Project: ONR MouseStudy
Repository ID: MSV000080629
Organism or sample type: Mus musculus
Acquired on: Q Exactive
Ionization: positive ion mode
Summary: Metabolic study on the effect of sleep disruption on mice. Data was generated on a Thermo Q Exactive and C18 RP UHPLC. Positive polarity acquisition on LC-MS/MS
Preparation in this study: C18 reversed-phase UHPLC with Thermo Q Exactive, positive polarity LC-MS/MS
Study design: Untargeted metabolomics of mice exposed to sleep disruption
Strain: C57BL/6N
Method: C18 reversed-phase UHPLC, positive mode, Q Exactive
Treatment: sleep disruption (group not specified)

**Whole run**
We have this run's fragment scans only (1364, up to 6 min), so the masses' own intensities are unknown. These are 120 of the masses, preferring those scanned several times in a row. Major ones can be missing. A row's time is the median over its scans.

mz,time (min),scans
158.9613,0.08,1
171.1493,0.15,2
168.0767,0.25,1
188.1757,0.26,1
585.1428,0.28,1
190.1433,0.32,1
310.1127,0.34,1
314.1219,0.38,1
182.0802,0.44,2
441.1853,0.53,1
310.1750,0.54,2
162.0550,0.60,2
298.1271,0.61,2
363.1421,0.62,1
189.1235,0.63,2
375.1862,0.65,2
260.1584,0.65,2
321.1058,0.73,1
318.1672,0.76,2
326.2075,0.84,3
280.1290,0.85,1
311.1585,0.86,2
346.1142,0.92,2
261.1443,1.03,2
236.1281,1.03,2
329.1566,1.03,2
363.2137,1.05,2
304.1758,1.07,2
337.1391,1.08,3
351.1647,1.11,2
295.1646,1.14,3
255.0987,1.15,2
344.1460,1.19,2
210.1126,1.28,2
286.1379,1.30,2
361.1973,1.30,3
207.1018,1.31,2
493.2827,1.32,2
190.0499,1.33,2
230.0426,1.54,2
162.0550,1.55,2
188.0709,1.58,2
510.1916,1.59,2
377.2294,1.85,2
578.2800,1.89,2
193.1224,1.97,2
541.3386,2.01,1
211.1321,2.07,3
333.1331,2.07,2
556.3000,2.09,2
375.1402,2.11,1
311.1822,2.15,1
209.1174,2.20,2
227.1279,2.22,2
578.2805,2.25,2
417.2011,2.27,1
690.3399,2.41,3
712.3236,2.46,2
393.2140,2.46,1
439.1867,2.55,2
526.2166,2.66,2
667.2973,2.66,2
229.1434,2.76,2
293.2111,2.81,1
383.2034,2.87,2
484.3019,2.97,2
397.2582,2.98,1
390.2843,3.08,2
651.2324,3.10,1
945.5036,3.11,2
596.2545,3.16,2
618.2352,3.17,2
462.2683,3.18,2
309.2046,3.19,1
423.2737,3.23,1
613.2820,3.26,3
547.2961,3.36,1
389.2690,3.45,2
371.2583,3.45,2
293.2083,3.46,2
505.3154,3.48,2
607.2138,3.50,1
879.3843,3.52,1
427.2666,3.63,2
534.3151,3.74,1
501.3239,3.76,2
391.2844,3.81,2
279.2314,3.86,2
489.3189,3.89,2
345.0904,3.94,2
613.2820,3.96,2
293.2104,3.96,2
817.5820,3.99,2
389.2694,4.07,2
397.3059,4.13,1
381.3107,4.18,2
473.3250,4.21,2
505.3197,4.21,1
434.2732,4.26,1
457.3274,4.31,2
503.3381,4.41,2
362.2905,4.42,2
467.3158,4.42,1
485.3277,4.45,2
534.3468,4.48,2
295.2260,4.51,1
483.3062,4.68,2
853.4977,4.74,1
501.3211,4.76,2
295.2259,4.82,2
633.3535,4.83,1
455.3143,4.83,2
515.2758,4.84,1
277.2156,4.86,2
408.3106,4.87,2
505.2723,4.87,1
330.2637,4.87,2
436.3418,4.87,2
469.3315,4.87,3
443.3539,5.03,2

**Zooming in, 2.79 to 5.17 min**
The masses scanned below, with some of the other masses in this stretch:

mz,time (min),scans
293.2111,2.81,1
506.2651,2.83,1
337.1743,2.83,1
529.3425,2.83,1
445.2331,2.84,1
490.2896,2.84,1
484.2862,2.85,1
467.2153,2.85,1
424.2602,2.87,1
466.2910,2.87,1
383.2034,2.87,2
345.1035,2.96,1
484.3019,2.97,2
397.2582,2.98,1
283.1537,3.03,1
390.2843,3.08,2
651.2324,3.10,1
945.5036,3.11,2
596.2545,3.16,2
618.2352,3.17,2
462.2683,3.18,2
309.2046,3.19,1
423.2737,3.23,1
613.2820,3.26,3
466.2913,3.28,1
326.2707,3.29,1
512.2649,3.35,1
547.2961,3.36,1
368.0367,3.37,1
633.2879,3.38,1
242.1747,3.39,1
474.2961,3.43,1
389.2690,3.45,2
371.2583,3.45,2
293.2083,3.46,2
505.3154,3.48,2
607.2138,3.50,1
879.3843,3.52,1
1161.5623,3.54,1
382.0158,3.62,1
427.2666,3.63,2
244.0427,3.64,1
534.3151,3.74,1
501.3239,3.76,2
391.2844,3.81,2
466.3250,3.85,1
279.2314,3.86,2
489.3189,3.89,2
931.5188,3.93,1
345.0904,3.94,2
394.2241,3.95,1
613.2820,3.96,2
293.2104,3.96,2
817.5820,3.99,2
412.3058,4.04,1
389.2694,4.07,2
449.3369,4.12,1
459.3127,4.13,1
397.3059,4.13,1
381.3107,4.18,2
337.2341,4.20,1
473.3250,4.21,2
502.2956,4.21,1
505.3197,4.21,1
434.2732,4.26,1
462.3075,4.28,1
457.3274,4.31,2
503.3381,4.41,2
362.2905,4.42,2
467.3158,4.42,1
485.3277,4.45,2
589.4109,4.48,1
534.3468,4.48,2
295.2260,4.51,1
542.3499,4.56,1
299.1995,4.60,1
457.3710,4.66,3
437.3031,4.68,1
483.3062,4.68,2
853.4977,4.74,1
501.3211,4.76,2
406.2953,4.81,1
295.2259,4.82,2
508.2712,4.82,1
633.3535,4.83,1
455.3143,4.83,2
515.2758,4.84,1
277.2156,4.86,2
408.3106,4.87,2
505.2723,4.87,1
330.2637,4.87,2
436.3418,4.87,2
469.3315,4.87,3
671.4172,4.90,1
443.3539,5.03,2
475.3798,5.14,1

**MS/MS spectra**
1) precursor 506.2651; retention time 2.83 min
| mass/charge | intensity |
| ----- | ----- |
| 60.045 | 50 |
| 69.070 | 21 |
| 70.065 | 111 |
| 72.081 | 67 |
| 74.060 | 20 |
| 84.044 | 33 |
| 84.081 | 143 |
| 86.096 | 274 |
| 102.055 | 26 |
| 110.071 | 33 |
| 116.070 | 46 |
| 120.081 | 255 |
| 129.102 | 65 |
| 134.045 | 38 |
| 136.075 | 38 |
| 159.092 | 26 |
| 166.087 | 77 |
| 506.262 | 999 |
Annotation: Low-mass fragments fit 159.092 C10H11N2+, 120.081 C8H10N+, 116.070 C5H10NO2+, 102.055 C4H8NO2+, 86.096 C5H12N+, 84.081 C5H10N+, 84.044 C4H6NO+, 74.060 C3H8NO+, 72.081 C4H10N+, 70.065 C4H8N+, 69.070 C5H9+, 60.045 C2H6NO+. Formula candidates: C29H36N3O5+, score 0.10.

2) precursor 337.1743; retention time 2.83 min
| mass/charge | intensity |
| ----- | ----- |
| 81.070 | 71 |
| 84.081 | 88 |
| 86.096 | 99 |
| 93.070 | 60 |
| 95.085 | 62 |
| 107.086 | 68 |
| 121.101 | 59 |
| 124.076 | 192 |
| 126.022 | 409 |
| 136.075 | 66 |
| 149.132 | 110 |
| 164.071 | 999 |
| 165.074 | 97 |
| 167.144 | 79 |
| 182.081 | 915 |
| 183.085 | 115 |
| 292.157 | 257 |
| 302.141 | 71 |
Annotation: Low-mass fragments fit 167.144 C11H19O+, 149.132 C11H17+, 107.086 C8H11+, 95.085 C7H11+, 93.070 C7H9+, 86.096 C5H12N+, 84.081 C5H10N+, 81.070 C6H9+. Formula candidates: C17H25N2O5+, score 0.31.

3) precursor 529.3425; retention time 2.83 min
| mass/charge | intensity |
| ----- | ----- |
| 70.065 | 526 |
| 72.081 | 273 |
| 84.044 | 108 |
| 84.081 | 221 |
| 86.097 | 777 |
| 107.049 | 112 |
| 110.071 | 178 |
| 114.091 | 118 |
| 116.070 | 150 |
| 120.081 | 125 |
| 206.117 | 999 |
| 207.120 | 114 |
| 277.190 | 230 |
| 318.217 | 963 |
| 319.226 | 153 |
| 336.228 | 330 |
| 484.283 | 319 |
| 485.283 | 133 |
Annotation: Low-mass fragments fit 120.081 C8H10N+, 116.070 C5H10NO2+, 86.097 C5H12N+, 84.081 C5H10N+, 84.044 C4H6NO+, 72.081 C4H10N+, 70.065 C4H8N+.

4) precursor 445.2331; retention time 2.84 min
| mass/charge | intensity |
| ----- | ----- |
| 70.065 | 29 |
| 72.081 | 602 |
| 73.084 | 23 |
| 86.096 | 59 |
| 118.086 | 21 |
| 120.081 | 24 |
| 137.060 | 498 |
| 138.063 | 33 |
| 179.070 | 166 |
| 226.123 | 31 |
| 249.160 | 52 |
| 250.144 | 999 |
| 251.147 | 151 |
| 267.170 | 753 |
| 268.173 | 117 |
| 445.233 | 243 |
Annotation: [M+H]+ of C24H32N2O6; best candidate, uncertain: JBIR-94, COc1cc(CCC(=O)NCCCCNC(=O)CCc2ccc(O)c(OC)c2)ccc1O. Class: Phenols.
Structure candidates for C24H32N2O6 [M+H]+, most likely first:
  JBIR-94, COc1cc(CCC(=O)NCCCCNC(=O)CCc2ccc(O)c(OC)c2)ccc1O 0.70
  none of these 0.30
Fragment ions:
  445.233 = C24H33N2O6+ precursor
  267.170 = C14H23N2O3+ (loss of C10H10O3)
  250.144 = C14H20NO3+ (loss of C10H13NO3)
  249.160 = C14H21N2O2+ (loss of C10H12O4)
  179.070 = C10H11O3+
  137.060 = C8H9O2+
  86.096 = C5H12N+
  72.081 = C4H10N+

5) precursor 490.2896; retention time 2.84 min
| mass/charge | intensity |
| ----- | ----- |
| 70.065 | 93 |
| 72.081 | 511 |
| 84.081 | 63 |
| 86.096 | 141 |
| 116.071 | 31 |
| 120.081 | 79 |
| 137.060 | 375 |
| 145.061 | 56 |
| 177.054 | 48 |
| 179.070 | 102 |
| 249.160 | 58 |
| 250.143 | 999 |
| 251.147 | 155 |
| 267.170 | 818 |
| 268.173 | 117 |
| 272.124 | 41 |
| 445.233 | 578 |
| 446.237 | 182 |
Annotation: Ion formula probably C26H40N3O6+.
Fragment ions:
  445.233 = C24H33N2O6+ (loss of C2H7N)
  272.124 = C11H18N3O5+
  267.170 = C14H23N2O3+
  250.143 = C14H20NO3+
  249.160 = C14H21N2O2+
  179.070 = C10H11O3+
  177.054 = C10H9O3+
  145.061 = C5H9N2O3+
  137.060 = C8H9O2+
  120.081 = C8H10N+
  86.096 = C5H12N+
  84.081 = C5H10N+
  72.081 = C4H10N+
  70.065 = C4H8N+

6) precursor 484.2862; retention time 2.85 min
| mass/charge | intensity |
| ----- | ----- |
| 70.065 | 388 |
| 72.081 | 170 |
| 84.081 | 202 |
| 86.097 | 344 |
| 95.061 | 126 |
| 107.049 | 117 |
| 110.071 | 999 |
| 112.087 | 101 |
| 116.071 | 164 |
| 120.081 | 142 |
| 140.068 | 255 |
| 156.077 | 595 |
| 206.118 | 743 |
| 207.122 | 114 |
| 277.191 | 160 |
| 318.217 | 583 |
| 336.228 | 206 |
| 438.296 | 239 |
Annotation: Low-mass fragments fit 120.081 C8H10N+, 116.071 C5H10NO2+, 95.061 C5H7N2+, 86.097 C5H12N+, 84.081 C5H10N+, 72.081 C4H10N+, 70.065 C4H8N+. Formula candidates: C20H42N3O10+, score 0.10.

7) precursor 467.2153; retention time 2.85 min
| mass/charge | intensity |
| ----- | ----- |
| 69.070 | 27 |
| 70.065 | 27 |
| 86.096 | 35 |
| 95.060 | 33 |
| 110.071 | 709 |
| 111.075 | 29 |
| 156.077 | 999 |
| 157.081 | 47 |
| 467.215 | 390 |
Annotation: Elutes with scan 4, and together they fit one molecule, C24H32N2O6, as [M+H]+ there and [M+Na]+ here. That would make the ion C24H32N2NaO6+.

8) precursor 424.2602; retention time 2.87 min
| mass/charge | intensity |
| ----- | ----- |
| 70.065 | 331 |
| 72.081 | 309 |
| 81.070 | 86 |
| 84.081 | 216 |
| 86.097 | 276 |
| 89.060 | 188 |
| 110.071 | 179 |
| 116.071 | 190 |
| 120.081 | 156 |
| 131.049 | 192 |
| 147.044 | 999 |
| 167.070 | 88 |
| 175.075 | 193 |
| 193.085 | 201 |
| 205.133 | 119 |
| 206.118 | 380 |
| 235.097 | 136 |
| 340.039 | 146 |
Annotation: Ion formula probably C25H34N3O3+. A better scan would help confirm this.
Fragment ions:
  235.097 = C11H13N3O3+•
  206.118 = C12H16NO2+
  205.133 = C12H17N2O+
  193.085 = C11H13O3+
  175.075 = C11H11O2+
  167.070 = C9H11O3+
  147.044 = C9H7O2+
  131.049 = C9H7O+
  120.081 = C8H10N+
  116.071 = C5H10NO2+
  110.071 = C5H8N3+
  86.097 = C5H12N+
  84.081 = C5H10N+
  81.070 = C6H9+
  72.081 = C4H10N+
  70.065 = C4H8N+

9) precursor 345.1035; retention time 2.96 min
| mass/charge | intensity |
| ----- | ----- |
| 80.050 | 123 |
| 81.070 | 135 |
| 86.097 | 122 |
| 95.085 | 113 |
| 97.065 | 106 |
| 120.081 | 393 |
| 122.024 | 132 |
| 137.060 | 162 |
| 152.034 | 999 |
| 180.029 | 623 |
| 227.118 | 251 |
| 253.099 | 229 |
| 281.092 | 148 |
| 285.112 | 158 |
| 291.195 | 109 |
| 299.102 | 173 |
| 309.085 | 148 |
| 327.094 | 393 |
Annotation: Precursor loses H2O to 327.094. Low-mass fragments fit 120.081 C8H10N+, 97.065 C6H9O+, 95.085 C7H11+, 86.097 C5H12N+, 81.070 C6H9+, 80.050 C5H6N+.

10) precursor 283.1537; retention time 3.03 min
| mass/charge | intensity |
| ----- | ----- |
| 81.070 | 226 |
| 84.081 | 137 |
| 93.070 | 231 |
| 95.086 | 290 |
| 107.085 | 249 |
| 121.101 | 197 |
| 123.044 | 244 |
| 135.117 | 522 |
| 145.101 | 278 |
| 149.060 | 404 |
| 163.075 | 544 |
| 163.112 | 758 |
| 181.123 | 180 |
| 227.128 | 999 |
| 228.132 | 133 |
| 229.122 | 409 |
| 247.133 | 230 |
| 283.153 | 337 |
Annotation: Precursor ion composition C15H23O5+; no structure assigned.
Fragment ions:
  283.153 = C15H23O5+ precursor
  247.133 = C15H19O3+ (loss of 2 H2O)
  229.122 = C15H17O2+ (loss of 3 H2O)
  227.128 = C12H19O4+ (loss of C3H4O)
  181.123 = C11H17O2+ (loss of C4H6O3)
  163.112 = C11H15O+ (loss of C4H8O4)
  163.075 = C10H11O2+ (loss of C5H12O3)
  149.060 = C9H9O2+ (loss of C6H14O3)
  145.101 = C11H13+ (loss of C4H10O5)
  135.117 = C10H15+ (loss of C5H8O5)
  123.044 = C7H7O2+ (loss of C8H16O3)
  107.085 = C8H11+ (loss of C7H12O5)
  95.086 = C7H11+ (loss of C8H12O5)
  93.070 = C7H9+ (loss of C8H14O5)
  81.070 = C6H9+

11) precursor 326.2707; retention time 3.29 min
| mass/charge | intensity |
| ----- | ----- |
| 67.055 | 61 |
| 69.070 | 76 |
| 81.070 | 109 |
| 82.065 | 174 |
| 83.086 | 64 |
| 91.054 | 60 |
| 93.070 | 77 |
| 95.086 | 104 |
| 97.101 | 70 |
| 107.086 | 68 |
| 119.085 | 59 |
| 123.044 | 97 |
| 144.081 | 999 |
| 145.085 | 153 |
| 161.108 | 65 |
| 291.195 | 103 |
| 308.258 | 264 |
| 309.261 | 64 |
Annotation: Ion formula C19H36NO3+; adduct and structure open.
Fragment ions:
  308.258 = C19H34NO2+ (loss of H2O)
  144.081 = C10H10N+
  123.044 = C7H7O2+
  119.085 = C9H11+
  107.086 = C8H11+
  97.101 = C7H13+
  95.086 = C7H11+
  93.070 = C7H9+
  91.054 = C7H7+
  83.086 = C6H11+
  82.065 = C5H8N+
  81.070 = C6H9+
  69.070 = C5H9+
  67.055 = C5H7+

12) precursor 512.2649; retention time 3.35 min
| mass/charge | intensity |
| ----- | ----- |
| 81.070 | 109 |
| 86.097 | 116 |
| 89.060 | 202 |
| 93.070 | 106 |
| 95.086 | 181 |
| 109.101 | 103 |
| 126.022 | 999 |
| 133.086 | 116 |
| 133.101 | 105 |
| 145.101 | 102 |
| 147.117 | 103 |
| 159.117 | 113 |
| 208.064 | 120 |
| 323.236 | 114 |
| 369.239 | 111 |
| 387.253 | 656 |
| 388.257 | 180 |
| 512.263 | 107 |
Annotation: Ion formula C26H42NO7S+; adduct and structure open.
Fragment ions:
  512.263 = C26H42NO7S+ precursor
  387.253 = C24H35O4+ (loss of C2H7NO3S)
  323.236 = C23H31O+
  208.064 = C7H14NO4S+
  159.117 = C12H15+
  147.117 = C11H15+
  145.101 = C11H13+
  133.101 = C10H13+
  126.022 = C2H8NO3S+
  109.101 = C8H13+
  95.086 = C7H11+
  93.070 = C7H9+
  86.097 = C5H12N+
  81.070 = C6H9+

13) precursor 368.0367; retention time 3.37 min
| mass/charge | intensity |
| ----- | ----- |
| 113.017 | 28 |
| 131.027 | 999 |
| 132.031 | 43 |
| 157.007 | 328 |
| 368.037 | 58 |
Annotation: [M+H]+ of C14H13N3O5S2, probably 5'-hydroxymethyl-5'-desmethylmeloxicam, CN1C(C(=O)Nc2ncc(CO)s2)=C(O)c2ccccc2S1(=O)=O. Class: Benzothiazines.
Structure candidates for C14H13N3O5S2 [M+H]+, most likely first:
  5'-hydroxymethyl-5'-desmethylmeloxicam, CN1C(C(=O)Nc2ncc(CO)s2)=C(O)c2ccccc2S1(=O)=O 0.70
  Cc1cnc(N(O)C(=O)C2=C(O)c3ccccc3S(=O)(=O)N2C)s1 0.04
  none of these 0.26
Fragment ions:
  368.037 = C14H14N3O5S2+ precursor
  157.007 = C5H5N2O2S+ (*C(=O)Nc1ncc(CO)s1)
  131.027 = C4H7N2OS+ (*Nc1ncc(CO)s1)

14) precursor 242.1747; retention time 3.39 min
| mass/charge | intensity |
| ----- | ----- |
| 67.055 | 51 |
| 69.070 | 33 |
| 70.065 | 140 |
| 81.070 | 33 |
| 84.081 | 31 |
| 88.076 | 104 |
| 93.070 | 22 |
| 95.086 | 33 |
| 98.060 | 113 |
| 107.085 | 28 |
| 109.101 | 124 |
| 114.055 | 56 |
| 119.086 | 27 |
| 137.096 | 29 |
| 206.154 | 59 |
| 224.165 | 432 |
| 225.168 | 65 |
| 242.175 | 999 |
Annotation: Ion formula C13H24NO3+; adduct and structure open.
Fragment ions:
  242.175 = C13H24NO3+ precursor
  224.165 = C13H22NO2+ (loss of H2O)
  206.154 = C13H20NO+ (loss of 2 H2O)
  137.096 = C9H13O+ (loss of C4H11NO2)
  119.086 = C9H11+
  114.055 = C5H8NO2+ (loss of C8H16O)
  109.101 = C8H13+ (loss of C5H11NO3)
  107.085 = C8H11+ (loss of C5H13NO3)
  98.060 = C5H8NO+ (loss of C8H16O2)
  95.086 = C7H11+ (loss of C6H13NO3)
  93.070 = C7H9+ (loss of C6H15NO3)
  88.076 = C4H10NO+ (loss of C9H14O2)
  84.081 = C5H10N+ (loss of C8H14O3)
  81.070 = C6H9+ (loss of C7H15NO3)
  70.065 = C4H8N+ (loss of C9H16O3)
  69.070 = C5H9+ (loss of C8H15NO3)
  67.055 = C5H7+ (loss of C8H17NO3)

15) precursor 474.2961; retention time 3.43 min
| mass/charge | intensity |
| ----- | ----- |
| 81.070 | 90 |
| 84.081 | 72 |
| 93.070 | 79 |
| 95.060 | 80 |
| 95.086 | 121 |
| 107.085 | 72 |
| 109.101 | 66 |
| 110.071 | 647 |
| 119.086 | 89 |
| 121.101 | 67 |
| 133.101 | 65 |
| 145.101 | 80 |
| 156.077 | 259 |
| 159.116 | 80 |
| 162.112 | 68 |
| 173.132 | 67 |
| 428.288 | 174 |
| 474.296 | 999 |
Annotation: Formula candidates: C26H40N3O5+, score 0.53. Top candidate: [M+H]+ of C26H39N3O5. If C26H40N3O5+: peaks explained: 428.288 C25H38N3O3+, 173.132 C13H17+, 162.112 C7H16NO3+, 159.116 C12H15+, 156.077 C6H10N3O2+, 145.101 C11H13+, 133.101 C10H13+, 119.086 C9H11+, 110.071 C5H8N3+, 109.101 C8H13+, 107.085 C8H11+, 95.086 C7H11+, 95.060 C5H7N2+, 93.070 C7H9+, 84.081 C5H10N+, 81.070 C6H9+.

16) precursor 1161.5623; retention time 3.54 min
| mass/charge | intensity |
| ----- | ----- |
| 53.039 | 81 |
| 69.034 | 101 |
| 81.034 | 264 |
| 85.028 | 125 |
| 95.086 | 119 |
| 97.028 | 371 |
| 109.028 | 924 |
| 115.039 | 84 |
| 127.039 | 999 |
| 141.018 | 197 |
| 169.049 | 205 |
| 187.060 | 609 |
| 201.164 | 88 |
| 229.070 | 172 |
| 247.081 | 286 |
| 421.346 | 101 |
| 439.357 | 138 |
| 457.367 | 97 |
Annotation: Ion formula C56H89O25+; adduct and structure open. Class: Organooxygen compounds.
Fragment ions:
  457.367 = C30H49O3+
  439.357 = C30H47O2+
  421.346 = C30H45O+
  247.081 = C10H15O7+
  229.070 = C10H13O6+
  201.164 = C15H21+
  187.060 = C8H11O5+
  169.049 = C8H9O4+
  141.018 = C6H5O4+
  127.039 = C6H7O3+
  115.039 = C5H7O3+
  109.028 = C6H5O2+
  97.028 = C5H5O2+
  95.086 = C7H11+
  85.028 = C4H5O2+
  81.034 = C5H5O+
  69.034 = C4H5O+
  53.039 = C4H5+

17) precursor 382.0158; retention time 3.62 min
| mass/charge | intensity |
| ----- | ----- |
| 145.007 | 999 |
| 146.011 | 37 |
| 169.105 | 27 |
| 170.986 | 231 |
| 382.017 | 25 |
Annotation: [M+H]+ of C14H11N3O6S2, probably 5'-Carboxy meloxicam, CN1C(C(=O)Nc2ncc(C(=O)O)s2)=C(O)c2ccccc2S1(=O)=O. Class: Benzothiazines.
Structure candidates for C14H11N3O6S2 [M+H]+, most likely first:
  5'-Carboxy meloxicam, CN1C(C(=O)Nc2ncc(C(=O)O)s2)=C(O)c2ccccc2S1(=O)=O 0.79
  none of these 0.21
Fragment ions:
  382.017 = C14H12N3O6S2+ precursor
  170.986 = C5H3N2O3S+ (*C(=O)Nc1ncc(C(=O)O)s1)
  145.007 = C4H5N2O2S+ (*Nc1ncc(C(=O)O)s1)

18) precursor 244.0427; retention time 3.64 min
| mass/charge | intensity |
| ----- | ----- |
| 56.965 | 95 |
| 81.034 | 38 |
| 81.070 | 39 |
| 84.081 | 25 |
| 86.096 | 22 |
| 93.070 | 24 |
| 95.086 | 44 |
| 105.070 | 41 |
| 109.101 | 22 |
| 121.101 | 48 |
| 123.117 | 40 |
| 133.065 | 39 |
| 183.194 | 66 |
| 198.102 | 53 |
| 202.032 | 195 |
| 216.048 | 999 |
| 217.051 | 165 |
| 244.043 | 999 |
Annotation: Ion formula C13H10NO2S+; adduct and structure open.
Fragment ions:
  244.043 = C13H10NO2S+ precursor
  216.048 = C12H10NOS+ (loss of CO)
  202.032 = C11H8NOS+ (loss of C2H2O)

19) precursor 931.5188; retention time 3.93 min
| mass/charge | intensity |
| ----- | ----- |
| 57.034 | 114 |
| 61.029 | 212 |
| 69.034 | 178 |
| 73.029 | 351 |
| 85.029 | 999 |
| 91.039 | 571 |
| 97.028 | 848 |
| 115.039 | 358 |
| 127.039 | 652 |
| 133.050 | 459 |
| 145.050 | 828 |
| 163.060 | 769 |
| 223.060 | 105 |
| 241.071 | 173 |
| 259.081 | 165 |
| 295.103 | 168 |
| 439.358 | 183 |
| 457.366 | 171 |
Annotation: Ion formula C47H79O18+; adduct and structure open.
Fragment ions:
  457.366 = C30H49O3+
  439.358 = C30H47O2+
  295.103 = C11H19O9+
  259.081 = C11H15O7+
  241.071 = C11H13O6+
  223.060 = C11H11O5+
  163.060 = C6H11O5+
  145.050 = C6H9O4+
  133.050 = C5H9O4+
  127.039 = C6H7O3+
  115.039 = C5H7O3+
  97.028 = C5H5O2+
  91.039 = C3H7O3+
  85.029 = C4H5O2+
  73.029 = C3H5O2+
  69.034 = C4H5O+
  61.029 = C2H5O2+
  57.034 = C3H5O+

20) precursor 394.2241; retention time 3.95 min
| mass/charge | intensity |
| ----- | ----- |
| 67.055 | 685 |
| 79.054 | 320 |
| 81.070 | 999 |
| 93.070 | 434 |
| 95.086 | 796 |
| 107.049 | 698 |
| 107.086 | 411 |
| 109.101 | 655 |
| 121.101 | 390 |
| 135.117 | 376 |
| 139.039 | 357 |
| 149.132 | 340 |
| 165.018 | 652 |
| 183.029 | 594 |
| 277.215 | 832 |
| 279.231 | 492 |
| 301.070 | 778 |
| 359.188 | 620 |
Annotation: Ion C18H36NO6S+, likely [M+NH4]+ of C18H32O6S; structure open.
Fragment ions:
  359.188 = C18H31O5S+ (loss of H2O + NH3)
  183.029 = C8H7O5+
  165.018 = C8H5O4+
  149.132 = C11H17+
  139.039 = C7H7O3+
  135.117 = C10H15+
  109.101 = C8H13+
  107.086 = C8H11+
  107.049 = C7H7O+
  95.086 = C7H11+
  93.070 = C7H9+
  81.070 = C6H9+
  79.054 = C6H7+
  67.055 = C5H7+

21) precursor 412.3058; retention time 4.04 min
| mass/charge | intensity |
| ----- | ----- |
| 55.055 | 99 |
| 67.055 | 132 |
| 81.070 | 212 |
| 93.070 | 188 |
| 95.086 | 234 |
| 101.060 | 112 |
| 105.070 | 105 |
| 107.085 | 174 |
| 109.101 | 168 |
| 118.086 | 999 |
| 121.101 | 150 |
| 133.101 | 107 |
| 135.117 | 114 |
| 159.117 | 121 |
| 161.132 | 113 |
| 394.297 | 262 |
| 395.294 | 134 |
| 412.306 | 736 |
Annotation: Ion formula probably C23H42NO5+.
Fragment ions:
  412.306 = C23H42NO5+ precursor
  394.297 = C23H40NO4+ (loss of H2O)
  161.132 = C12H17+
  159.117 = C12H15+
  135.117 = C10H15+
  133.101 = C10H13+
  118.086 = C5H12NO2+
  109.101 = C8H13+
  107.085 = C8H11+
  105.070 = C8H9+
  101.060 = C5H9O2+
  95.086 = C7H11+
  93.070 = C7H9+
  81.070 = C6H9+
  67.055 = C5H7+
  55.055 = C4H7+

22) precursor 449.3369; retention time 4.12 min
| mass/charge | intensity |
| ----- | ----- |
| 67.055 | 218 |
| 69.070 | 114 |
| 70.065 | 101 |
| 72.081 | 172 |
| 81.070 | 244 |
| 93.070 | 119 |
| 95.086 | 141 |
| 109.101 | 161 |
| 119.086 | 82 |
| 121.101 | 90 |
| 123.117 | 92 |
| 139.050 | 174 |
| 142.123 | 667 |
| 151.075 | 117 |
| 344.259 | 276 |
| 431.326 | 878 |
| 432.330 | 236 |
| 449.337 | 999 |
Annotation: Ion C26H45N2O4+, likely [M+H]+ of C26H44N2O4; structure open.
Fragment ions:
  449.337 = C26H45N2O4+ precursor
  431.326 = C26H43N2O3+ (loss of H2O)
  344.259 = C22H34NO2+ (loss of C4H11NO2)
  151.075 = C9H11O2+
  142.123 = C8H16NO+
  139.050 = C6H7N2O2+
  123.117 = C9H15+
  119.086 = C9H11+
  109.101 = C8H13+
  95.086 = C7H11+
  93.070 = C7H9+
  81.070 = C6H9+
  72.081 = C4H10N+
  70.065 = C4H8N+
  69.070 = C5H9+
  67.055 = C5H7+

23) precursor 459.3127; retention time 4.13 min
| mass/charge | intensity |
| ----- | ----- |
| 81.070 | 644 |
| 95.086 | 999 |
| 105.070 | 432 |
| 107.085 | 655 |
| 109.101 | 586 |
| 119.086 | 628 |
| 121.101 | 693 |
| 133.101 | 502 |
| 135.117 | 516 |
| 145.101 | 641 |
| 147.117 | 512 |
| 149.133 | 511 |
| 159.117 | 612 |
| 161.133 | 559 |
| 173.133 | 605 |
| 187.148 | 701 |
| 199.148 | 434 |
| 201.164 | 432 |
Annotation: Ion C28H43O5+, likely [M+H]+ of C28H42O5; structure open.
Fragment ions:
  201.164 = C15H21+
  199.148 = C15H19+
  187.148 = C14H19+
  173.133 = C13H17+
  161.133 = C12H17+
  159.117 = C12H15+
  149.133 = C11H17+
  147.117 = C11H15+
  145.101 = C11H13+
  135.117 = C10H15+
  133.101 = C10H13+
  119.086 = C9H11+
  109.101 = C8H13+
  107.085 = C8H11+
  105.070 = C8H9+
  95.086 = C7H11+
  81.070 = C6H9+

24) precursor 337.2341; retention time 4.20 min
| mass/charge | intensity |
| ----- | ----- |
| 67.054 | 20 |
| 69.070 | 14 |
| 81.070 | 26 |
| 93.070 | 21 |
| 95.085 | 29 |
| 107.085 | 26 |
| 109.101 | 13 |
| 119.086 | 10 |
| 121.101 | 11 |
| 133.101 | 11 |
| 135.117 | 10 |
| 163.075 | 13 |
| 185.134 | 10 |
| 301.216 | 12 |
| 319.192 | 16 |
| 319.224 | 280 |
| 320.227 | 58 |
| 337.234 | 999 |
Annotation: Ion C18H34NaO4+, likely [M+Na]+ of C18H34O4; structure open.
Fragment ions:
  337.234 = C18H34NaO4+ precursor
  319.224 = C18H32NaO3+ (loss of H2O)
  109.101 = C8H13+
  107.085 = C8H11+
  95.085 = C7H11+
  93.070 = C7H9+
  81.070 = C6H9+
  69.070 = C5H9+
  67.054 = C5H7+

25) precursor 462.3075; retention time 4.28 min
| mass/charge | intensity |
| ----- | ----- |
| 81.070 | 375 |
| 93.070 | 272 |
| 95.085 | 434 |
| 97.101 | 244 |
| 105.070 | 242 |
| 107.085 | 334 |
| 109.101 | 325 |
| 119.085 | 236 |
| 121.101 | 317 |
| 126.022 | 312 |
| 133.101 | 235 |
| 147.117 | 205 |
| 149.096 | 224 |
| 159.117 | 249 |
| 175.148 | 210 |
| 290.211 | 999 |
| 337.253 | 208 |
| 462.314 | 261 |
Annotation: Formula only (level 4): ion C23H44NO8+; adduct uncertain.
Fragment ions:
  175.148 = C13H19+
  159.117 = C12H15+
  149.096 = C10H13O+
  147.117 = C11H15+
  133.101 = C10H13+
  119.085 = C9H11+
  109.101 = C8H13+
  107.085 = C8H11+
  105.070 = C8H9+
  97.101 = C7H13+
  95.085 = C7H11+
  93.070 = C7H9+
  81.070 = C6H9+

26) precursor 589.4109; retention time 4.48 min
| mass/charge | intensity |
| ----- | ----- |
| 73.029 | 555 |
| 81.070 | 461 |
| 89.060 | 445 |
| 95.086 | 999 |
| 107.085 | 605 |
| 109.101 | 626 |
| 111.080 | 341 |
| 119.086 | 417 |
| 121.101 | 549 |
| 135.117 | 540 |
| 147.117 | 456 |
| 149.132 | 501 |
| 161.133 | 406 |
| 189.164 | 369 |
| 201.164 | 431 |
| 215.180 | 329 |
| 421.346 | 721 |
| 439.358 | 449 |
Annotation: Ion formula C35H57O7+; adduct and structure open. Class: Prenol lipids.
Fragment ions:
  439.358 = C30H47O2+ (loss of C5H10O5)
  421.346 = C30H45O+ (loss of C5H12O6)
  215.180 = C16H23+
  201.164 = C15H21+
  189.164 = C14H21+
  161.133 = C12H17+
  149.132 = C11H17+
  147.117 = C11H15+
  135.117 = C10H15+
  119.086 = C9H11+
  111.080 = C7H11O+
  109.101 = C8H13+
  107.085 = C8H11+
  95.086 = C7H11+
  81.070 = C6H9+
  73.029 = C3H5O2+

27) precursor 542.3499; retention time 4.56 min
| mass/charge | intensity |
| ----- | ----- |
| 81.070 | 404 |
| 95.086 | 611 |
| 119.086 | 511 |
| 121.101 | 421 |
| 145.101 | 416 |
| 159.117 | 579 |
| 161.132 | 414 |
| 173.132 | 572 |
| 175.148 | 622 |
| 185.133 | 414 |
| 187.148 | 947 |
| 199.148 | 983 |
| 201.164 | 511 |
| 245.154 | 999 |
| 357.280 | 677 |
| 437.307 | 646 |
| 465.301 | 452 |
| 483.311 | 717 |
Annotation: Low-mass fragments fit 173.132 C13H17+, 161.132 C12H17+, 159.117 C12H15+, 145.101 C11H13+, 119.086 C9H11+, 95.086 C7H11+, 81.070 C6H9+. Formula candidates: C29H52NO6S+, score 0.47; C32H48NO6+, score 0.09.

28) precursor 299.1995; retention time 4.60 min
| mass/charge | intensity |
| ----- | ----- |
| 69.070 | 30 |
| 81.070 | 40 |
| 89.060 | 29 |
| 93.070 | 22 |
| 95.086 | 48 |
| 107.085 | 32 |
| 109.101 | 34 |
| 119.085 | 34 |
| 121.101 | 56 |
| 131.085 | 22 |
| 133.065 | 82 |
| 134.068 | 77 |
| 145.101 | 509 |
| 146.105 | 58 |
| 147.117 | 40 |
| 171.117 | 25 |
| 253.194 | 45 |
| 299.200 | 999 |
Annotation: Ion formula C20H27O2+; adduct and structure open.
Fragment ions:
  299.200 = C20H27O2+ precursor
  253.194 = C19H25+ (loss of CH2O2)
  171.117 = C13H15+ (loss of C7H12O2)
  147.117 = C11H15+ (loss of C9H12O2)
  145.101 = C11H13+ (loss of C9H14O2)
  133.065 = C9H9O+ (loss of C11H18O)
  131.085 = C10H11+ (loss of C10H16O2)
  119.085 = C9H11+ (loss of C11H16O2)
  109.101 = C8H13+ (loss of C12H14O2)
  107.085 = C8H11+ (loss of C12H16O2)
  95.086 = C7H11+
  93.070 = C7H9+
  81.070 = C6H9+
  69.070 = C5H9+

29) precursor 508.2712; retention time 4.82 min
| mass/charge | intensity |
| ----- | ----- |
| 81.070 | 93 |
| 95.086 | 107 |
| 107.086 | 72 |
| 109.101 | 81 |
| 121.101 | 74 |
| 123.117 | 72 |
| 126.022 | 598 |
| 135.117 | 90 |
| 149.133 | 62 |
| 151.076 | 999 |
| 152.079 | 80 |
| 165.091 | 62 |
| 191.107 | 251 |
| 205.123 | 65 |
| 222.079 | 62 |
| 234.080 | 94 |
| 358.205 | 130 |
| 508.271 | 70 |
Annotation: Ion C27H42NO6S+, likely [M+H]+ of C27H41NO6S; structure open. Class: Prenol lipids.
Structure candidates for C27H41NO6S [M+H]+, most likely first:
  CC(=CCCC1(C)CCc2cc(O)c(C)c(C)c2O1)CCC=C(C)CCC(=O)NCCS(=O)(=O)O (in silico) 0.21
  none of these 0.79
Fragment ions:
  508.271 = C27H42NO6S+ precursor
  358.205 = C18H32NO4S+ (loss of C9H10O2)
  234.080 = C9H16NO4S+
  222.079 = C8H16NO4S+
  205.123 = C13H17O2+
  191.107 = C12H15O2+
  165.091 = C10H13O2+
  151.076 = C9H11O2+
  149.133 = C11H17+
  135.117 = C10H15+
  126.022 = C2H8NO3S+
  123.117 = C9H15+
  109.101 = C8H13+
  107.086 = C8H11+
  95.086 = C7H11+
  81.070 = C6H9+

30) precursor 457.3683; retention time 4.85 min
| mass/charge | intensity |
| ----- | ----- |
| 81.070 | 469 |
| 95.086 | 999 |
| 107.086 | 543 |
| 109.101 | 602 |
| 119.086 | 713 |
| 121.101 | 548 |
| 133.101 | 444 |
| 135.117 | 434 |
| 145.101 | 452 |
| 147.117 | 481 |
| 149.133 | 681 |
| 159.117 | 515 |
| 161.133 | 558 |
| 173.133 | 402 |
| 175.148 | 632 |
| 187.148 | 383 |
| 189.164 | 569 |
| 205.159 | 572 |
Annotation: Ion C30H49O3+, likely [M+H]+ of C30H48O3; structure open. Class: Prenol lipids.
Fragment ions:
  205.159 = C14H21O+
  189.164 = C14H21+
  187.148 = C14H19+
  175.148 = C13H19+
  173.133 = C13H17+
  161.133 = C12H17+
  159.117 = C12H15+
  149.133 = C11H17+
  147.117 = C11H15+
  145.101 = C11H13+
  135.117 = C10H15+
  133.101 = C10H13+
  119.086 = C9H11+
  109.101 = C8H13+
  107.086 = C8H11+
  95.086 = C7H11+
  81.070 = C6H9+

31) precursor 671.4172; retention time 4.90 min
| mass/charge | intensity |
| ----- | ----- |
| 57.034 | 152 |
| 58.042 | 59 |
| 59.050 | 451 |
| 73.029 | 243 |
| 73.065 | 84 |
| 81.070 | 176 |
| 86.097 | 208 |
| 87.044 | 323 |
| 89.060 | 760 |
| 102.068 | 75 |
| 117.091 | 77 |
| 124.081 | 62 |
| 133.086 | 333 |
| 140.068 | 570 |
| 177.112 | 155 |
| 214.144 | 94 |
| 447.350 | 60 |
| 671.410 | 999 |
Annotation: Low-mass fragments fit 133.086 C6H13O3+, 117.091 C6H13O2+, 89.060 C4H9O2+, 87.044 C4H7O2+, 86.097 C5H12N+, 81.070 C6H9+, 73.065 C4H9O+, 73.029 C3H5O2+, 59.050 C3H7O+, 57.034 C3H5O+.

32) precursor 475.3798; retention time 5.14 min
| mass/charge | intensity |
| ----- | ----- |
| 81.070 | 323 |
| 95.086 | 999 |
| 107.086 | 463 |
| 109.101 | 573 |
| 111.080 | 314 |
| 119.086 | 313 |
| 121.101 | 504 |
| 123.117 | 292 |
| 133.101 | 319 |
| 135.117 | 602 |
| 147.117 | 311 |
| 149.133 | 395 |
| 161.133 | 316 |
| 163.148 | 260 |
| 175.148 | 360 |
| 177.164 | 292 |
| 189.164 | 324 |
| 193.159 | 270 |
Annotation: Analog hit: Soyaspongenol C | CC1(C)C=CC2(C)CCC3(C)C(=CCC4C5(C)CCC(O)C(C)(CO)C5CCC43C)C2C1 | [M+H]+ | delta +34.0055 | +H2O2. That gives C30H50O4 ([M+H]+). Suggests two hydroxyls across a double bond. The link is tentative.
Fragment ions:
  189.164 = C14H21+
  177.164 = C13H21+
  175.148 = C13H19+
  163.148 = C12H19+
  161.133 = C12H17+
  149.133 = C11H17+
  147.117 = C11H15+
  135.117 = C10H15+
  133.101 = C10H13+
  123.117 = C9H15+
  119.086 = C9H11+
  111.080 = C7H11O+
  109.101 = C8H13+
  107.086 = C8H11+
  95.086 = C7H11+
  81.070 = C6H9+

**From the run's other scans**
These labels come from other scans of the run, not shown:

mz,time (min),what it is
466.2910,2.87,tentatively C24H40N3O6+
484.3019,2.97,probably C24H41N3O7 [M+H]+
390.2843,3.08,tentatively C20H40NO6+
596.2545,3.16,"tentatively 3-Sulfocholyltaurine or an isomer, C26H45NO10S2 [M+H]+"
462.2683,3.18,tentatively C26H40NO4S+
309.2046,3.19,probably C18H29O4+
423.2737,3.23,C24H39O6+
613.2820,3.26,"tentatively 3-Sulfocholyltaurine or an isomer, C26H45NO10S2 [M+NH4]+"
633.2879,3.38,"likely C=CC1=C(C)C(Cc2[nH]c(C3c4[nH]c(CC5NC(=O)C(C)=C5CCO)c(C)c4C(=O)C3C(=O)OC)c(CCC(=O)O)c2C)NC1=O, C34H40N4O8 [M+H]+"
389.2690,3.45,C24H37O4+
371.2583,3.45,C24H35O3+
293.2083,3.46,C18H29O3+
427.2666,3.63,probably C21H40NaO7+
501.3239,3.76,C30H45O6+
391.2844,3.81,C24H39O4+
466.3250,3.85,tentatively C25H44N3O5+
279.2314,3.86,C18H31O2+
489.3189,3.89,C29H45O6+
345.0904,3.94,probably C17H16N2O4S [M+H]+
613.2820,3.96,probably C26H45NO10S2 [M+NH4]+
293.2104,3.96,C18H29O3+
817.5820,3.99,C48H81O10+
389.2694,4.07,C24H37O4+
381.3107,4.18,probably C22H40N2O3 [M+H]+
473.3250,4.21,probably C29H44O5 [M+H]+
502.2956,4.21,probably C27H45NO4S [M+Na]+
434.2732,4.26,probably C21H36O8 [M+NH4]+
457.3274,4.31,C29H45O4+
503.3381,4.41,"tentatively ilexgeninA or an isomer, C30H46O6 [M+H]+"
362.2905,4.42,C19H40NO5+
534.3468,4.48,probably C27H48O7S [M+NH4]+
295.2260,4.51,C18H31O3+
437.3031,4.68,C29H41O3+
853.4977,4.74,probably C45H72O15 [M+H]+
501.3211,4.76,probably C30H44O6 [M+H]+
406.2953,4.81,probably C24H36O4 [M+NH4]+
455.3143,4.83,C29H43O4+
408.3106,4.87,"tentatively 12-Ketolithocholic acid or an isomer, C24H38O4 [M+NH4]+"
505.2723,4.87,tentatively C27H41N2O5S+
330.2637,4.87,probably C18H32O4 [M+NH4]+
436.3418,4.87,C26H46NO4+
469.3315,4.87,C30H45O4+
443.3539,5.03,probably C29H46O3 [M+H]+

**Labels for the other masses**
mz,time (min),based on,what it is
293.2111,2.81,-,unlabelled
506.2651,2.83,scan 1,unlabelled
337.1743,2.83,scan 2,unlabelled
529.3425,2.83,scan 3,unlabelled
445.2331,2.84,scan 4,"tentatively JBIR-94, C24H32N2O6 [M+H]+"
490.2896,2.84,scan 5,tentatively C26H40N3O6+
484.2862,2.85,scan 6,unlabelled
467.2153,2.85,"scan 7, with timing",probably [M+Na]+ of the molecule that gives 445.2331 (tentatively JBIR-94)
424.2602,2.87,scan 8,tentatively C25H34N3O3+
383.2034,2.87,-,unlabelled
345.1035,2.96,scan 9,unlabelled
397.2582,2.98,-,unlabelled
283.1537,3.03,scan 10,C15H23O5+
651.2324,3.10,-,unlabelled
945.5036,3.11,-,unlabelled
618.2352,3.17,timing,probably [M+Na]+ of the molecule that gives 596.2545 (tentatively 3-Sulfocholyltaurine or an isomer)
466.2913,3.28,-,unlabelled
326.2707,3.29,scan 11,C19H36NO3+
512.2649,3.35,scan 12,C26H42NO7S+
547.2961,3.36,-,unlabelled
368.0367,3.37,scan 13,"likely 5'-hydroxymethyl-5'-desmethylmeloxicam, C14H13N3O5S2 [M+H]+"
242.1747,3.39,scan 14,C13H24NO3+
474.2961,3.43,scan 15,unlabelled
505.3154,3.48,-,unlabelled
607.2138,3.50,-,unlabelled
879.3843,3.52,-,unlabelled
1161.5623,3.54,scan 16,C56H89O25+
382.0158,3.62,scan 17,"likely 5'-Carboxy meloxicam, C14H11N3O6S2 [M+H]+"
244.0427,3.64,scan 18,C13H10NO2S+
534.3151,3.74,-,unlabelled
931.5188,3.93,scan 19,C47H79O18+
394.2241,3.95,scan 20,probably C18H32O6S [M+NH4]+
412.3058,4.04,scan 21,tentatively C23H42NO5+
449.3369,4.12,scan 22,probably C26H44N2O4 [M+H]+
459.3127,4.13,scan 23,probably C28H42O5 [M+H]+
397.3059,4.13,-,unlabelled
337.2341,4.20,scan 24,probably C18H34O4 [M+Na]+
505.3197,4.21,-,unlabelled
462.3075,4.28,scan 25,C23H44NO8+
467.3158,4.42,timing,probably [M+H-2H2O]+ of the molecule that gives 503.3381 (tentatively ilexgeninA or an isomer)
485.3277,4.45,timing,probably [M+H-H2O]+ of the molecule that gives 503.3381 (tentatively ilexgeninA or an isomer)
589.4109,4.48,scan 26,C35H57O7+
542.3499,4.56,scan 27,unlabelled
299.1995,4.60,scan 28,C20H27O2+
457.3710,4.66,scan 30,probably C30H48O3 [M+H]+
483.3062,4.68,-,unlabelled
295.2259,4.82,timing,probably [M+H-H2O]+ of the molecule that gives 330.2637 (C18H32O4)
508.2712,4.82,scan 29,probably C27H41NO6S [M+H]+
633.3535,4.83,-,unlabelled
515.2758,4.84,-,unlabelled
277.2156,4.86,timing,probably [M+H-2H2O]+ of the molecule that gives 330.2637 (C18H32O4)
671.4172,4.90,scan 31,unlabelled
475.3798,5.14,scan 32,probably C30H50O4 [M+H]+

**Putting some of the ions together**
- At 2.84 min, 2 masses probably come from one molecule, tentatively JBIR-94 (C24H32N2O6): 445.2331 [M+H]+ and 467.2153 [M+Na]+.
- At 3.16 min, 2 masses probably come from one molecule, tentatively 3-Sulfocholyltaurine or an isomer (C26H45NO10S2): 596.2545 [M+H]+ and 618.2352 [M+Na]+.
- At 4.41 min, 3 masses probably come from one molecule, tentatively ilexgeninA or an isomer (C30H46O6): 503.3381 [M+H]+, 485.3277 [M+H-H2O]+ and 467.3158 [M+H-2H2O]+.
- At 4.87 min, 3 masses probably come from one molecule, C18H32O4: 330.2637 [M+NH4]+, 295.2259 [M+H-H2O]+ and 277.2156 [M+H-2H2O]+.